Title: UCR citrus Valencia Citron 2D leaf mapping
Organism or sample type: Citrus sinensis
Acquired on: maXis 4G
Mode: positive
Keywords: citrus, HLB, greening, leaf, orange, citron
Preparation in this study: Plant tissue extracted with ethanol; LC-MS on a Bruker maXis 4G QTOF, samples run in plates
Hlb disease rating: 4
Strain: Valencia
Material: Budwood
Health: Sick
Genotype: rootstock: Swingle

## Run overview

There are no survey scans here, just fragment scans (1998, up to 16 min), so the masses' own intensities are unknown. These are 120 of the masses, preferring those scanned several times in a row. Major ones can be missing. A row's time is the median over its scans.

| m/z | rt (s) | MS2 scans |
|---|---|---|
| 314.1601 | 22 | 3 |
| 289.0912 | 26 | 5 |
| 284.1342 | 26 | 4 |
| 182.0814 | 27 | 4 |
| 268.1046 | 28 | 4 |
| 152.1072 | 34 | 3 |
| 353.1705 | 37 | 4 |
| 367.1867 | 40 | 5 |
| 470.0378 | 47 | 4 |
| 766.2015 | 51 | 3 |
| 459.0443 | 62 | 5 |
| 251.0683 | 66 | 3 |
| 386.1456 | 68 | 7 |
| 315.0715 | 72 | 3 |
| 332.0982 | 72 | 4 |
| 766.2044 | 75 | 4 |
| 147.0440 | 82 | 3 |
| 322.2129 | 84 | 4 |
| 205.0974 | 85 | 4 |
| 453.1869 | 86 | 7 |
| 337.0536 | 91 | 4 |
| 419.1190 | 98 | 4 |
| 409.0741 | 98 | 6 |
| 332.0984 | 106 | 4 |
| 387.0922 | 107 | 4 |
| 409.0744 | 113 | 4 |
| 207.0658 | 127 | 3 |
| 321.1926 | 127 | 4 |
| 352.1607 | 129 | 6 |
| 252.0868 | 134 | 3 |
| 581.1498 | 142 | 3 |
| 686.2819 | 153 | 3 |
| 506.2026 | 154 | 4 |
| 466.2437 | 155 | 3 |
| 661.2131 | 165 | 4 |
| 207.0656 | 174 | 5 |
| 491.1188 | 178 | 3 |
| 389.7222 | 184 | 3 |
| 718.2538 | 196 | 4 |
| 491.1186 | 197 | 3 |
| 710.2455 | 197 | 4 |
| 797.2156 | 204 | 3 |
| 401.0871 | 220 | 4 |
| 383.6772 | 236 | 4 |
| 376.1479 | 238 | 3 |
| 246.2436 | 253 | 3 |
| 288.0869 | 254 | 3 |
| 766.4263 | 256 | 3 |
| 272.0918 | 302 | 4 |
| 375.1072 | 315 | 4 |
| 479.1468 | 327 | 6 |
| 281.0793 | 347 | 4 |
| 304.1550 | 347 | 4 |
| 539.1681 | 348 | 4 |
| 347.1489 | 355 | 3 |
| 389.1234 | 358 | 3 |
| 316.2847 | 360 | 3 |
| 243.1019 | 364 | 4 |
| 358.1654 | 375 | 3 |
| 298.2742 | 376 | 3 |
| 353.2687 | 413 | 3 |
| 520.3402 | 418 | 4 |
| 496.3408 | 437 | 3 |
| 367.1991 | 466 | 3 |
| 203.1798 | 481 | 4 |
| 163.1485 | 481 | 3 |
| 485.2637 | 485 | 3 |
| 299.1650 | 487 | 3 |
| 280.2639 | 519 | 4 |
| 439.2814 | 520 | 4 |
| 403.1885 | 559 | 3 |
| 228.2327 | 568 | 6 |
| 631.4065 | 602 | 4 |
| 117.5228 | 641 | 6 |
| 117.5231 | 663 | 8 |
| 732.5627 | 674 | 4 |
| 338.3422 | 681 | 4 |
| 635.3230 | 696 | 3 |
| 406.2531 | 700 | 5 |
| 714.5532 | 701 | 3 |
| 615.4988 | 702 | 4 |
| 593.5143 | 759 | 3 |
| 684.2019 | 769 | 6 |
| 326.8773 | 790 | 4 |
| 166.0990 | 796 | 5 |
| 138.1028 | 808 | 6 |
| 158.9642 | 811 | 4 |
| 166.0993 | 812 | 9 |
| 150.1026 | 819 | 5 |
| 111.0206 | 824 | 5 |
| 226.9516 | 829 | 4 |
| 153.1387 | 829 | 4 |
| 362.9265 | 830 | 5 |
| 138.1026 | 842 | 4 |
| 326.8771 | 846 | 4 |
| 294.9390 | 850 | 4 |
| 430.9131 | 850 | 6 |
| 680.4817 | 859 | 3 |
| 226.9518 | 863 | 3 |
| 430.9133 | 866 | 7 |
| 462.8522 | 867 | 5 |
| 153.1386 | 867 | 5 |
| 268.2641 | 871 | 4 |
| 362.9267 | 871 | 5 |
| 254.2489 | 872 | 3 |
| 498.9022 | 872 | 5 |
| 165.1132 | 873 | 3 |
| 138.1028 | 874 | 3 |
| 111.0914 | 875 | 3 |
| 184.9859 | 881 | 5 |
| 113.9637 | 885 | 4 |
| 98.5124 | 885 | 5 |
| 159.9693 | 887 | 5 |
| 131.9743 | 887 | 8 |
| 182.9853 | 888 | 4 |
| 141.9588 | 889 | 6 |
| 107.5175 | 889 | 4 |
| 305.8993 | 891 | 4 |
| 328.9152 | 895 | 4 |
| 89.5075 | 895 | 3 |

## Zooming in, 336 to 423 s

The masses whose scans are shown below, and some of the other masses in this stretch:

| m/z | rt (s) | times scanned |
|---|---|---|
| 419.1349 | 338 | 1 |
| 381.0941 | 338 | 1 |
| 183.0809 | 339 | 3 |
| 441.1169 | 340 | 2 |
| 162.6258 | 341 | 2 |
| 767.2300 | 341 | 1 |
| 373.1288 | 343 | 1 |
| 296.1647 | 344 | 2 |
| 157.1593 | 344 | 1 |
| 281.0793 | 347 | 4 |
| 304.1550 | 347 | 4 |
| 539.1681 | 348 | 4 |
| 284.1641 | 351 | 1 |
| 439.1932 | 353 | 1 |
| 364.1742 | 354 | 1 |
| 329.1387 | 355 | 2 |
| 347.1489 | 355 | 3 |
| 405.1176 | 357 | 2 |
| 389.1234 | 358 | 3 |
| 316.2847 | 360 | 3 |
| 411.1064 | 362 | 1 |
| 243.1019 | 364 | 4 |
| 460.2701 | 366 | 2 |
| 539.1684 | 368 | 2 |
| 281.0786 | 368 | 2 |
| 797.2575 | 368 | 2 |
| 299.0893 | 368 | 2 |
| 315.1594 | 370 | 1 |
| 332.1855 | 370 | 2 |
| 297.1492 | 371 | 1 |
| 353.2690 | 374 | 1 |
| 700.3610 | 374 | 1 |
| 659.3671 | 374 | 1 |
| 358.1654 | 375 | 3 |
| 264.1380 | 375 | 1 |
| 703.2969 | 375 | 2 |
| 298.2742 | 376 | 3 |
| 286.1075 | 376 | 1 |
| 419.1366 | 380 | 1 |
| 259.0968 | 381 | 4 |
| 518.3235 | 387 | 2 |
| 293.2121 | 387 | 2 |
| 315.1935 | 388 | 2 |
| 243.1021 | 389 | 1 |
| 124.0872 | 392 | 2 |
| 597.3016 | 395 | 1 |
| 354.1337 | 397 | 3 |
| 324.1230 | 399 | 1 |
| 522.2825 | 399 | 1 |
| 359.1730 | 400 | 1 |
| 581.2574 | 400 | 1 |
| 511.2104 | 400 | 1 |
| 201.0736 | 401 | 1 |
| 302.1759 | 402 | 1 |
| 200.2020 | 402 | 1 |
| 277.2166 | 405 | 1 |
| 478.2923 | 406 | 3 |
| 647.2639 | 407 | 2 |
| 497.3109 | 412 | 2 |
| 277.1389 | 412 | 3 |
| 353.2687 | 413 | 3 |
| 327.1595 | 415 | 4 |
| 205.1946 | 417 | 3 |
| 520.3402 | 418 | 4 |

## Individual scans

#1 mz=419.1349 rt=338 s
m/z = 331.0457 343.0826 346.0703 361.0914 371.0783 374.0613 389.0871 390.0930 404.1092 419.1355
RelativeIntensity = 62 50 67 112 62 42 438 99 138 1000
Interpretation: [M+H]+ of C21H22O9; a weak lead is 7-Hydroxy-3,3',4',5,6,8-hexamethoxyflavone, COc1ccc(-c2oc3c(OC)c(O)c(OC)c(OC)c3c(=O)c2OC)cc1OC or something close to it. Likely class: Flavonoids.
Fragment ions:
- 331.0457 C16H11O8+
- 343.0826 C18H15O7+
- 346.0703 C17H14O8+•
- 361.0914 C18H17O8+
- 371.0783 C19H15O8+
- 389.0871 C19H17O9+
- 404.1092 C20H20O9+•
- 419.1355 C21H23O9+ (precursor)

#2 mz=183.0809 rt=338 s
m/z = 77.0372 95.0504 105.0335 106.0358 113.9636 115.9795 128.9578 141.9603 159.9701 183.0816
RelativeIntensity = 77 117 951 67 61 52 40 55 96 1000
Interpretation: [M+H]+ of C13H10O: Benzophenone, O=C(c1ccccc1)c1ccccc1. Likely class: Benzene and substituted derivatives.
Fragment ions:
- 105.0335 C7H5O+ benzoyl
- 183.0816 C13H11O+ (precursor)
Ranked candidates for C13H10O [M+H]+:
- 90% Benzophenone, O=C(c1ccccc1)c1ccccc1
- 10% none of these

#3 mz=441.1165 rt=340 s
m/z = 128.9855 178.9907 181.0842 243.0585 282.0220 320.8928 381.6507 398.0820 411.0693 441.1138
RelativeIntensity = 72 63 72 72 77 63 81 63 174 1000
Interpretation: Appears at about the same time as scan 1, and together they fit one molecule, C21H22O9, as [M+H]+ there and [M+Na]+ here. That would make the ion C21H22NaO9+.

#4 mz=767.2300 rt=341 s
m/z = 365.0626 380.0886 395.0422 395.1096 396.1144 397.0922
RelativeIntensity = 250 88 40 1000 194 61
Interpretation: The ion is C40H40NaO14+. Likely class: Flavonoids.
Fragment ions:
- 365.0626 C18H14NaO7+
- 395.1096 C20H20NaO7+
- 397.0922 C21H17O8+

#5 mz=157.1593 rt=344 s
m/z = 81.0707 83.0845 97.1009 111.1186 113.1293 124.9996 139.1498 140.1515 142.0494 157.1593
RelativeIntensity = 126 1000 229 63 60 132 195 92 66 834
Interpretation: The ion is C10H21O+. A better scan would help confirm this.

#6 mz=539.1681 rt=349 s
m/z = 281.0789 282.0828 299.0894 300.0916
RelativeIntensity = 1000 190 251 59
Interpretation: The ion is C30H28NaO8+.
Fragment ions:
- 281.0789 C15H14NaO4+
- 299.0894 C15H16NaO5+

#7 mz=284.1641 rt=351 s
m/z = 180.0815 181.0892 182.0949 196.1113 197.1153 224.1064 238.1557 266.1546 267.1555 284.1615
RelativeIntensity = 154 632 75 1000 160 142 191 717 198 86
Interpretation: Likely formula C18H21NO2 ([M+H]+, ion C18H22NO2+).
Fragment ions:
- 180.0815 C13H10N+
- 181.0892 C13H11N+•
- 196.1113 C14H14N+
- 224.1064 C15H14NO+
- 266.1546 C18H20NO+

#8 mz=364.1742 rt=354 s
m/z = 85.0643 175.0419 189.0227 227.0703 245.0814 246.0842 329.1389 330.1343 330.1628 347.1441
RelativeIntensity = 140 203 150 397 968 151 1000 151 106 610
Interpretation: The ion is C19H26NO6+. Likely class: Coumarins and derivatives.
Fragment ions:
- 85.0643 C5H9O+
- 245.0814 C14H13O4+
- 329.1389 C19H21O5+
- 330.1343 C18H20NO5+

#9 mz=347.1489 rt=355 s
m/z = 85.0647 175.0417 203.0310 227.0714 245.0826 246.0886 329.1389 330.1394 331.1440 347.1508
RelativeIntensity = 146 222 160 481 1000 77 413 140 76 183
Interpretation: The ion is C19H23O6+. A better scan would help confirm this.

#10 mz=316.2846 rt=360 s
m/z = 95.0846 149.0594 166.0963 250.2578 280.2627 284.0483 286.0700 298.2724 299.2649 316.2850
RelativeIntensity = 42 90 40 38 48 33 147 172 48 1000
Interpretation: Tentative composition C18H38NO3+.

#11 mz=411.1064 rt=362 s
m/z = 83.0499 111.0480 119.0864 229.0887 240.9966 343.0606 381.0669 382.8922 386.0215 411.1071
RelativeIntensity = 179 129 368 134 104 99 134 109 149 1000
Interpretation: Tentative composition C20H20NaO8+. A better scan would help confirm this.

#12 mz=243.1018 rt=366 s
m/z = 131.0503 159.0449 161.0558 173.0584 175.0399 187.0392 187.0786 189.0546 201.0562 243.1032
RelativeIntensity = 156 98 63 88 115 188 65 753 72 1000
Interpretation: The ion is C15H15O3+. Likely class: Coumarins and derivatives.
Fragment ions:
- 131.0503 C9H7O+
- 159.0449 C10H7O2+
- 175.0399 C10H7O3+
- 187.0392 C11H7O3+
- 189.0546 C11H9O3+
- 243.1032 C15H15O3+ (precursor)
Ranked candidates:
- 5% Auraptenol, C=C(C)C(O)Cc1c(OC)ccc2ccc(=O)oc12 as [M+H-H2O]+
- 4% 8-(2,3-dihydroxypentyl)-7-methoxychromen-2-one, CCC(O)C(O)Cc1c(OC)ccc2ccc(=O)oc12 as [M+H-2H2O]+
- 3% Meranzin, COc1ccc2ccc(=O)oc2c1CC(O)C(C)(C)O as [M+H-2H2O]+
- 88% none of these

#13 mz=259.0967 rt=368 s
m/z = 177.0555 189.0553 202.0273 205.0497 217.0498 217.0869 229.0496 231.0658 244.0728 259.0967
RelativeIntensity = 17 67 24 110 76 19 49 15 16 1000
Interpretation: Likely formula C15H14O4 ([M+H]+, ion C15H15O4+).
Fragment ions:
- 177.0555 C10H9O3+
- 189.0553 C11H9O3+
- 202.0273 C11H6O4+•
- 205.0497 C11H9O4+
- 217.0498 C12H9O4+
- 217.0869 C13H13O3+
- 229.0496 C13H9O4+
- 231.0658 C13H11O4+
- 244.0728 C14H12O4+•
- 259.0967 C15H15O4+ (precursor)

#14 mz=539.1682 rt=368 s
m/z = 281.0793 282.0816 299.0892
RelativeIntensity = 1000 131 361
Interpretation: The ion is C30H28NaO8+.
Fragment ions:
- 281.0793 C15H14NaO4+
- 299.0892 C15H16NaO5+

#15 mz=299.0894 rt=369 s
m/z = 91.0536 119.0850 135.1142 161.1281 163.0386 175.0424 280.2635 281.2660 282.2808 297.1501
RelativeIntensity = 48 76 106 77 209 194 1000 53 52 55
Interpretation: Tentative composition C15H16NaO5+. A better scan would help confirm this. Much of the strong signal is not assigned to this ion.

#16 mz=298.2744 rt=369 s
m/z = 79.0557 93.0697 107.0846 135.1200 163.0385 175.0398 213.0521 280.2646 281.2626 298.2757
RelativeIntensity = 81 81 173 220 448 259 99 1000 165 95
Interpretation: The ion is C18H36NO2+.

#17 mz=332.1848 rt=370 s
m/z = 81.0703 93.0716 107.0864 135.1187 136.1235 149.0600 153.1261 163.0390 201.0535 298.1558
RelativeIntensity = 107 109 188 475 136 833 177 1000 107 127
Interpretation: Likely formula C19H22O4 ([M+NH4]+, ion C19H26NO4+). A better scan would help confirm this.
Fragment ions:
- 81.0703 C6H9+
- 107.0864 C8H11+
- 149.0600 C9H9O2+
- 163.0390 C9H7O3+
- 298.1558 C19H22O3+•
Ranked candidates for C19H22O4 [M+NH4]+:
- 13% C=C(C)C(O)CCC(C)=CCOc1ccc2ccc(=O)oc2c1
- 10% CC(=CCOc1ccc2ccc(=O)oc2c1)CC=CC(C)(C)O
- 4% 7-(8-hydroxy-3,7-dimethylocta-2,6-dienoxy)chromen-2-one, CC(=CCCC(C)=CCOc1ccc2ccc(=O)oc2c1)CO
- 73% none of these

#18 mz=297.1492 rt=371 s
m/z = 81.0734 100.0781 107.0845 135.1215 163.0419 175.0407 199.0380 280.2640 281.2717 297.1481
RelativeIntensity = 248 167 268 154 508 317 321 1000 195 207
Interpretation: Comes out with scan 17, and together they fit one molecule, C19H22O4, as [M+NH4]+ there and [M+H-H2O]+ here. So this ion is probably C19H21O3+.

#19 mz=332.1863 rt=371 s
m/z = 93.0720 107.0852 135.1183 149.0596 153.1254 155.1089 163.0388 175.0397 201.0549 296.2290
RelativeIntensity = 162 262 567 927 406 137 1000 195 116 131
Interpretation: Likely formula C19H22O4 ([M+NH4]+, ion C19H26NO4+). Likely class: Coumarins and derivatives.
Fragment ions:
- 107.0852 C8H11+
- 149.0596 C9H9O2+
- 163.0388 C9H7O3+
- 175.0397 C10H7O3+
- 201.0549 C12H9O3+
Ranked candidates for C19H22O4 [M+NH4]+:
- 15% C=C(C)C(O)CCC(C)=CCOc1ccc2ccc(=O)oc2c1
- 11% CC(=CCOc1ccc2ccc(=O)oc2c1)CC=CC(C)(C)O
- 4% 7-(8-hydroxy-3,7-dimethylocta-2,6-dienoxy)chromen-2-one, CC(=CCCC(C)=CCOc1ccc2ccc(=O)oc2c1)CO
- 70% none of these

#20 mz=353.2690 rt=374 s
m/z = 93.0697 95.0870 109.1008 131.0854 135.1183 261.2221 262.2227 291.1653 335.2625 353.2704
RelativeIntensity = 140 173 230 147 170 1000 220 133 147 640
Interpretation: The ion is C21H37O4+.
Fragment ions:
- 93.0697 C7H9+
- 109.1008 C8H13+
- 131.0854 C10H11+
- 261.2221 C18H29O+
- 353.2704 C21H37O4+ (precursor)

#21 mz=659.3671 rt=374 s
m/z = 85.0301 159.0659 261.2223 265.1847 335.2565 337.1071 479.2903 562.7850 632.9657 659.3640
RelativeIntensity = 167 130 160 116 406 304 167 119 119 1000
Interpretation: Tentative composition C33H55O13+. A better scan would help confirm this.

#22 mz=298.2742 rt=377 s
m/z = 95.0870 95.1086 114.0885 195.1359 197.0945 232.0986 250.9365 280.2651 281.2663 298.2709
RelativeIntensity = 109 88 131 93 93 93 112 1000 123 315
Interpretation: The ion is C18H36NO2+.
Fragment ions:
- 280.2651 C18H34NO+
- 298.2709 C18H36NO2+ (precursor)

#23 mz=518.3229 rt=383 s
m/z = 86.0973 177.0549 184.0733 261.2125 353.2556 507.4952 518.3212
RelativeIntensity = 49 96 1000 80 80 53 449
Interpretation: Tentatively the lipid LPC 18:3 (C26H48NO7P, [M+H]+).
Fragment ions:
- 86.0973 C5H12N+
- 177.0549 C10H9O3+
- 184.0733 C5H15NO4P+
- 518.3212 C26H49NO7P+ (precursor)

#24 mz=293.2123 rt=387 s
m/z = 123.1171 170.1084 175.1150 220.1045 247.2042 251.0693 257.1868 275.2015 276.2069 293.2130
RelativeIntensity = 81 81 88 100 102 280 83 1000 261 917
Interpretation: The ion is C18H29O3+.
Fragment ions:
- 123.1171 C9H15+
- 275.2015 C18H27O2+
- 293.2130 C18H29O3+ (precursor)

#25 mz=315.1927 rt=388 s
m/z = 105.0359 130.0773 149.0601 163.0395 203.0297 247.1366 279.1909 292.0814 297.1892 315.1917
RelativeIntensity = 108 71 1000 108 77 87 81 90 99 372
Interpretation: Tentative composition C18H28NaO3+. Another ion of the same compound would help confirm this.
Fragment ions:
- 149.0601 C9H9O2+
- 315.1917 C18H28NaO3+ (precursor)

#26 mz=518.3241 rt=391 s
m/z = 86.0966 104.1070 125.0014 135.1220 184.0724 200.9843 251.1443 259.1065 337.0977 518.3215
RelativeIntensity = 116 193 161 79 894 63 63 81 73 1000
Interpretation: Fragments are those of a lysophosphatidylcholine. Mass fits LPC 18:3, C26H48NO7P, as [M+H]+.
Fragment ions:
- 86.0966 C5H12N+
- 104.1070 C5H14NO+
- 251.1443 C18H19O+
- 518.3215 C26H49NO7P+ (precursor)

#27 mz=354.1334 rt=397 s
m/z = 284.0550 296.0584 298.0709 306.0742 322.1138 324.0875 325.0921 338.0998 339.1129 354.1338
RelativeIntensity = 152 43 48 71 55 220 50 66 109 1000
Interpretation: The ion is C20H20NO5+. A better scan would help confirm this.

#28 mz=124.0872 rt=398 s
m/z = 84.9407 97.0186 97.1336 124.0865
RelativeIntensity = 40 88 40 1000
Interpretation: Tentative composition C6H10N3+.

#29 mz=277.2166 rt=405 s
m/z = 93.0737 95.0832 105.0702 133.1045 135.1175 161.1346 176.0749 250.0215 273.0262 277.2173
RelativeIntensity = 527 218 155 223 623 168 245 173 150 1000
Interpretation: The ion is C18H29O2+. Much of the strong signal is not assigned to this ion.

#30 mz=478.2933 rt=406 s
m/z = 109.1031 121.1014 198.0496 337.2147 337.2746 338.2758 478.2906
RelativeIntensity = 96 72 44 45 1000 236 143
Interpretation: [M+H]+ of LPE 18:2, C23H44NO7P (rule-based lipid annotation).
Fragment ions:
- 121.1014 C9H13+
- 337.2147 C16H34O5P+
- 337.2746 C21H37O3+
- 478.2906 C23H45NO7P+ (precursor)

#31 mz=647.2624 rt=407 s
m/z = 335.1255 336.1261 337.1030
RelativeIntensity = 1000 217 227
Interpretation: The ion is C38H40NaO8+. A better scan would help confirm this.
Fragment ions:
- 335.1255 C19H20NaO4+

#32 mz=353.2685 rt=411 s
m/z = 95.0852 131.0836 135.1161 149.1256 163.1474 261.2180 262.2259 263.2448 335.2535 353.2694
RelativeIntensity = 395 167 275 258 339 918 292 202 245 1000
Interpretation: The ion is C21H37O4+. Much of the strong signal is not assigned to this ion.

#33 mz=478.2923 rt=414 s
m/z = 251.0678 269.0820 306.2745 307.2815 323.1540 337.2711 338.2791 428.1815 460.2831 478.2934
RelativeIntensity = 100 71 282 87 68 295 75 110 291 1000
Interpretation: Tentative composition C23H45NO7P+.

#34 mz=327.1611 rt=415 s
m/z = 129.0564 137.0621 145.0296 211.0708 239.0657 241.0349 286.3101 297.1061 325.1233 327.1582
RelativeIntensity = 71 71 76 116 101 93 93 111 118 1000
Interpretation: Tentative composition C20H23O4+. A better scan would help confirm this.

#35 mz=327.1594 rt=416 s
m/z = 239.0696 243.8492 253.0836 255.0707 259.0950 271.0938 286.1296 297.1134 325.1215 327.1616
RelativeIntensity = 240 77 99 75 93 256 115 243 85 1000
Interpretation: The ion is C20H23O4+.

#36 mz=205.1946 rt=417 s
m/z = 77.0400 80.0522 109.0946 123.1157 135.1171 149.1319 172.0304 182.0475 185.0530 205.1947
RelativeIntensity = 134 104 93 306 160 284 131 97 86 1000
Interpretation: Tentative composition C15H25+.

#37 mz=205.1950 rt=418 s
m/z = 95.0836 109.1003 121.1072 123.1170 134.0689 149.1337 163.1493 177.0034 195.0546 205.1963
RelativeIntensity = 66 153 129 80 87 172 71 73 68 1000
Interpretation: The ion is C15H25+.

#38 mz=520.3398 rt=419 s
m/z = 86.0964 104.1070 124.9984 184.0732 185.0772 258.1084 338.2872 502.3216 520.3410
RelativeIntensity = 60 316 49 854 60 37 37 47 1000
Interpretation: LPC 18:2, C26H50NO7P, [M+H]+; lysophosphatidylcholine by its class-specific fragments.
Fragment ions:
- 86.0964 C5H12N+
- 104.1070 C5H14NO+
- 184.0732 C5H15NO4P+
- 520.3410 C26H51NO7P+ (precursor)

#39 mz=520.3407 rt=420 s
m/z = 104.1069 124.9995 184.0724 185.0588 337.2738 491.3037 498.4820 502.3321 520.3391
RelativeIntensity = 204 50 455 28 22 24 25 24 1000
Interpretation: Level 3: LPC 18:2 | C26H50NO7P | [M+H]+.
Fragment ions:
- 104.1069 C5H14NO+
- 124.9995 C2H6O4P+
- 337.2738 C21H37O3+
- 502.3321 C26H49NO6P+
- 520.3391 C26H51NO7P+ (precursor)

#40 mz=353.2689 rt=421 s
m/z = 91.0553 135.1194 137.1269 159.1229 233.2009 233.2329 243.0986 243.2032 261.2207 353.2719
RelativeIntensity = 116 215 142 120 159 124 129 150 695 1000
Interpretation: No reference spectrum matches. No formula scored well.

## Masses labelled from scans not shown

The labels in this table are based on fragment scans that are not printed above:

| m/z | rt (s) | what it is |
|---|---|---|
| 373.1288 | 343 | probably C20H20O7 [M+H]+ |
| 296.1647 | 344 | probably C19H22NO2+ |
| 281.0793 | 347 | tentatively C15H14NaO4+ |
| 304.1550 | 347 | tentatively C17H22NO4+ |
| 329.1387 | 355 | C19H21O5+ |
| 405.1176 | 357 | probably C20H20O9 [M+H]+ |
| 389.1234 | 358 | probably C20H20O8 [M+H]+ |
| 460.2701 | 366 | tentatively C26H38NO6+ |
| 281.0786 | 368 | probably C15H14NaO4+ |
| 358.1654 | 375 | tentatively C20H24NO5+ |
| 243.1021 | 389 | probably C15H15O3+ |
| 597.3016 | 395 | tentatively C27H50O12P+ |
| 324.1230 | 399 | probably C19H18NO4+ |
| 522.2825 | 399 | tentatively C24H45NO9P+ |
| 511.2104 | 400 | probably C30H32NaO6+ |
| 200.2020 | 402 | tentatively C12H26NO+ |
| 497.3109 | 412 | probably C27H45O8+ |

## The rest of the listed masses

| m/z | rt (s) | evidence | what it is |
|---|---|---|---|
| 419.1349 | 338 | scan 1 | tentatively 7-Hydroxy-3,3',4',5,6,8-hexamethoxyflavone or an isomer, C21H22O9 [M+H]+ |
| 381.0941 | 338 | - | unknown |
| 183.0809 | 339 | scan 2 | Benzophenone, C13H10O [M+H]+, usually a lab contaminant |
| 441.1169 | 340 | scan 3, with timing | probably [M+Na]+ of the molecule that gives 419.1349 (tentatively 7-Hydroxy-3,3',4',5,6,8-hexamethoxyflavone or an isomer) |
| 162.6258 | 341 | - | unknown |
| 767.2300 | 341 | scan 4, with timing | probably [2M+Na]+ of the molecule that gives 373.1288 (C20H20O7) |
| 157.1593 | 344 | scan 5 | probably C10H21O+ |
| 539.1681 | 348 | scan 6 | C30H28NaO8+ |
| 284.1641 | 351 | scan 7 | probably C18H21NO2 [M+H]+ |
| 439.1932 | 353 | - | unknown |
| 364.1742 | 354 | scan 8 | C19H26NO6+ |
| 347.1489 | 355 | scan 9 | probably C19H23O6+ |
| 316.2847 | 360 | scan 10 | tentatively C18H38NO3+ |
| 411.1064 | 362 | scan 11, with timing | probably [M+Na]+ of the molecule that gives 389.1234 (C20H20O8) |
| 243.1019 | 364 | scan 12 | C15H15O3+ |
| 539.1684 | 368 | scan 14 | C30H28NaO8+ |
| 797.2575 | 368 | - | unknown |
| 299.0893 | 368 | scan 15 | tentatively C15H16NaO5+ (the spectrum may be mixed) |
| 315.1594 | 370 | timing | probably [M+H]+ of the molecule that gives 332.1855 (C19H22O4) |
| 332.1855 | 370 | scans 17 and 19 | probably C19H22O4 [M+NH4]+ |
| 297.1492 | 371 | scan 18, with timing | probably [M+H-H2O]+ of the molecule that gives 332.1855 (C19H22O4) |
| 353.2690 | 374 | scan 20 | C21H37O4+ |
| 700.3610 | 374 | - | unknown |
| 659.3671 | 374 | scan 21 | tentatively C33H55O13+ |
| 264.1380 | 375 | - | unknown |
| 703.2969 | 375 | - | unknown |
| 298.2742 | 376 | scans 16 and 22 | probably C18H36NO2+ |
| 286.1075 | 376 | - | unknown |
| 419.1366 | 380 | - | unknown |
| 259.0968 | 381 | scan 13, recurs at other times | probably C15H14O4 [M+H]+ (perhaps background, or a peak's tail) |
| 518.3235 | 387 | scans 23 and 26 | LPC 18:3, C26H48NO7P [M+H]+ |
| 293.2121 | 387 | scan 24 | C18H29O3+ |
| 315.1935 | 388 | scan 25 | tentatively C18H28NaO3+ |
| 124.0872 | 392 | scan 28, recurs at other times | tentatively C6H10N3+ (perhaps background, or a peak's tail) |
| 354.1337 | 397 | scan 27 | probably C20H20NO5+ |
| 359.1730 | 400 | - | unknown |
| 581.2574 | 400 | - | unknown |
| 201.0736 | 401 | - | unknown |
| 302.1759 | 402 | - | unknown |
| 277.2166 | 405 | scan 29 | probably C18H29O2+ (the spectrum may be mixed) |
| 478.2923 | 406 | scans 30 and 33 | LPE 18:2, C23H44NO7P [M+H]+ |
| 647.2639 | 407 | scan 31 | probably C38H40NaO8+ |
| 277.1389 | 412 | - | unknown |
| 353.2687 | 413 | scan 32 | probably C21H37O4+ (the spectrum may be mixed) |
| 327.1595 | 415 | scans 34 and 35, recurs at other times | tentatively C20H23O4+ (perhaps background, or a peak's tail) |
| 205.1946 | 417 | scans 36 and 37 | tentatively C15H25+ |
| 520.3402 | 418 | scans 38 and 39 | LPC 18:2, C26H50NO7P [M+H]+ |

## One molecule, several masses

- At 338 s, 2 masses probably come from one molecule, tentatively 7-Hydroxy-3,3',4',5,6,8-hexamethoxyflavone or an isomer (C21H22O9): 419.1349 [M+H]+ and 441.1169 [M+Na]+.
- At 343 s, 2 masses probably come from one molecule, C20H20O7: 373.1288 [M+H]+ and 767.2300 [2M+Na]+.
- At 358 s, 2 masses probably come from one molecule, C20H20O8: 389.1234 [M+H]+ and 411.1064 [M+Na]+.
- At 370 s, 3 masses probably come from one molecule, C19H22O4: 332.1855 [M+NH4]+, 315.1594 [M+H]+ and 297.1492 [M+H-H2O]+.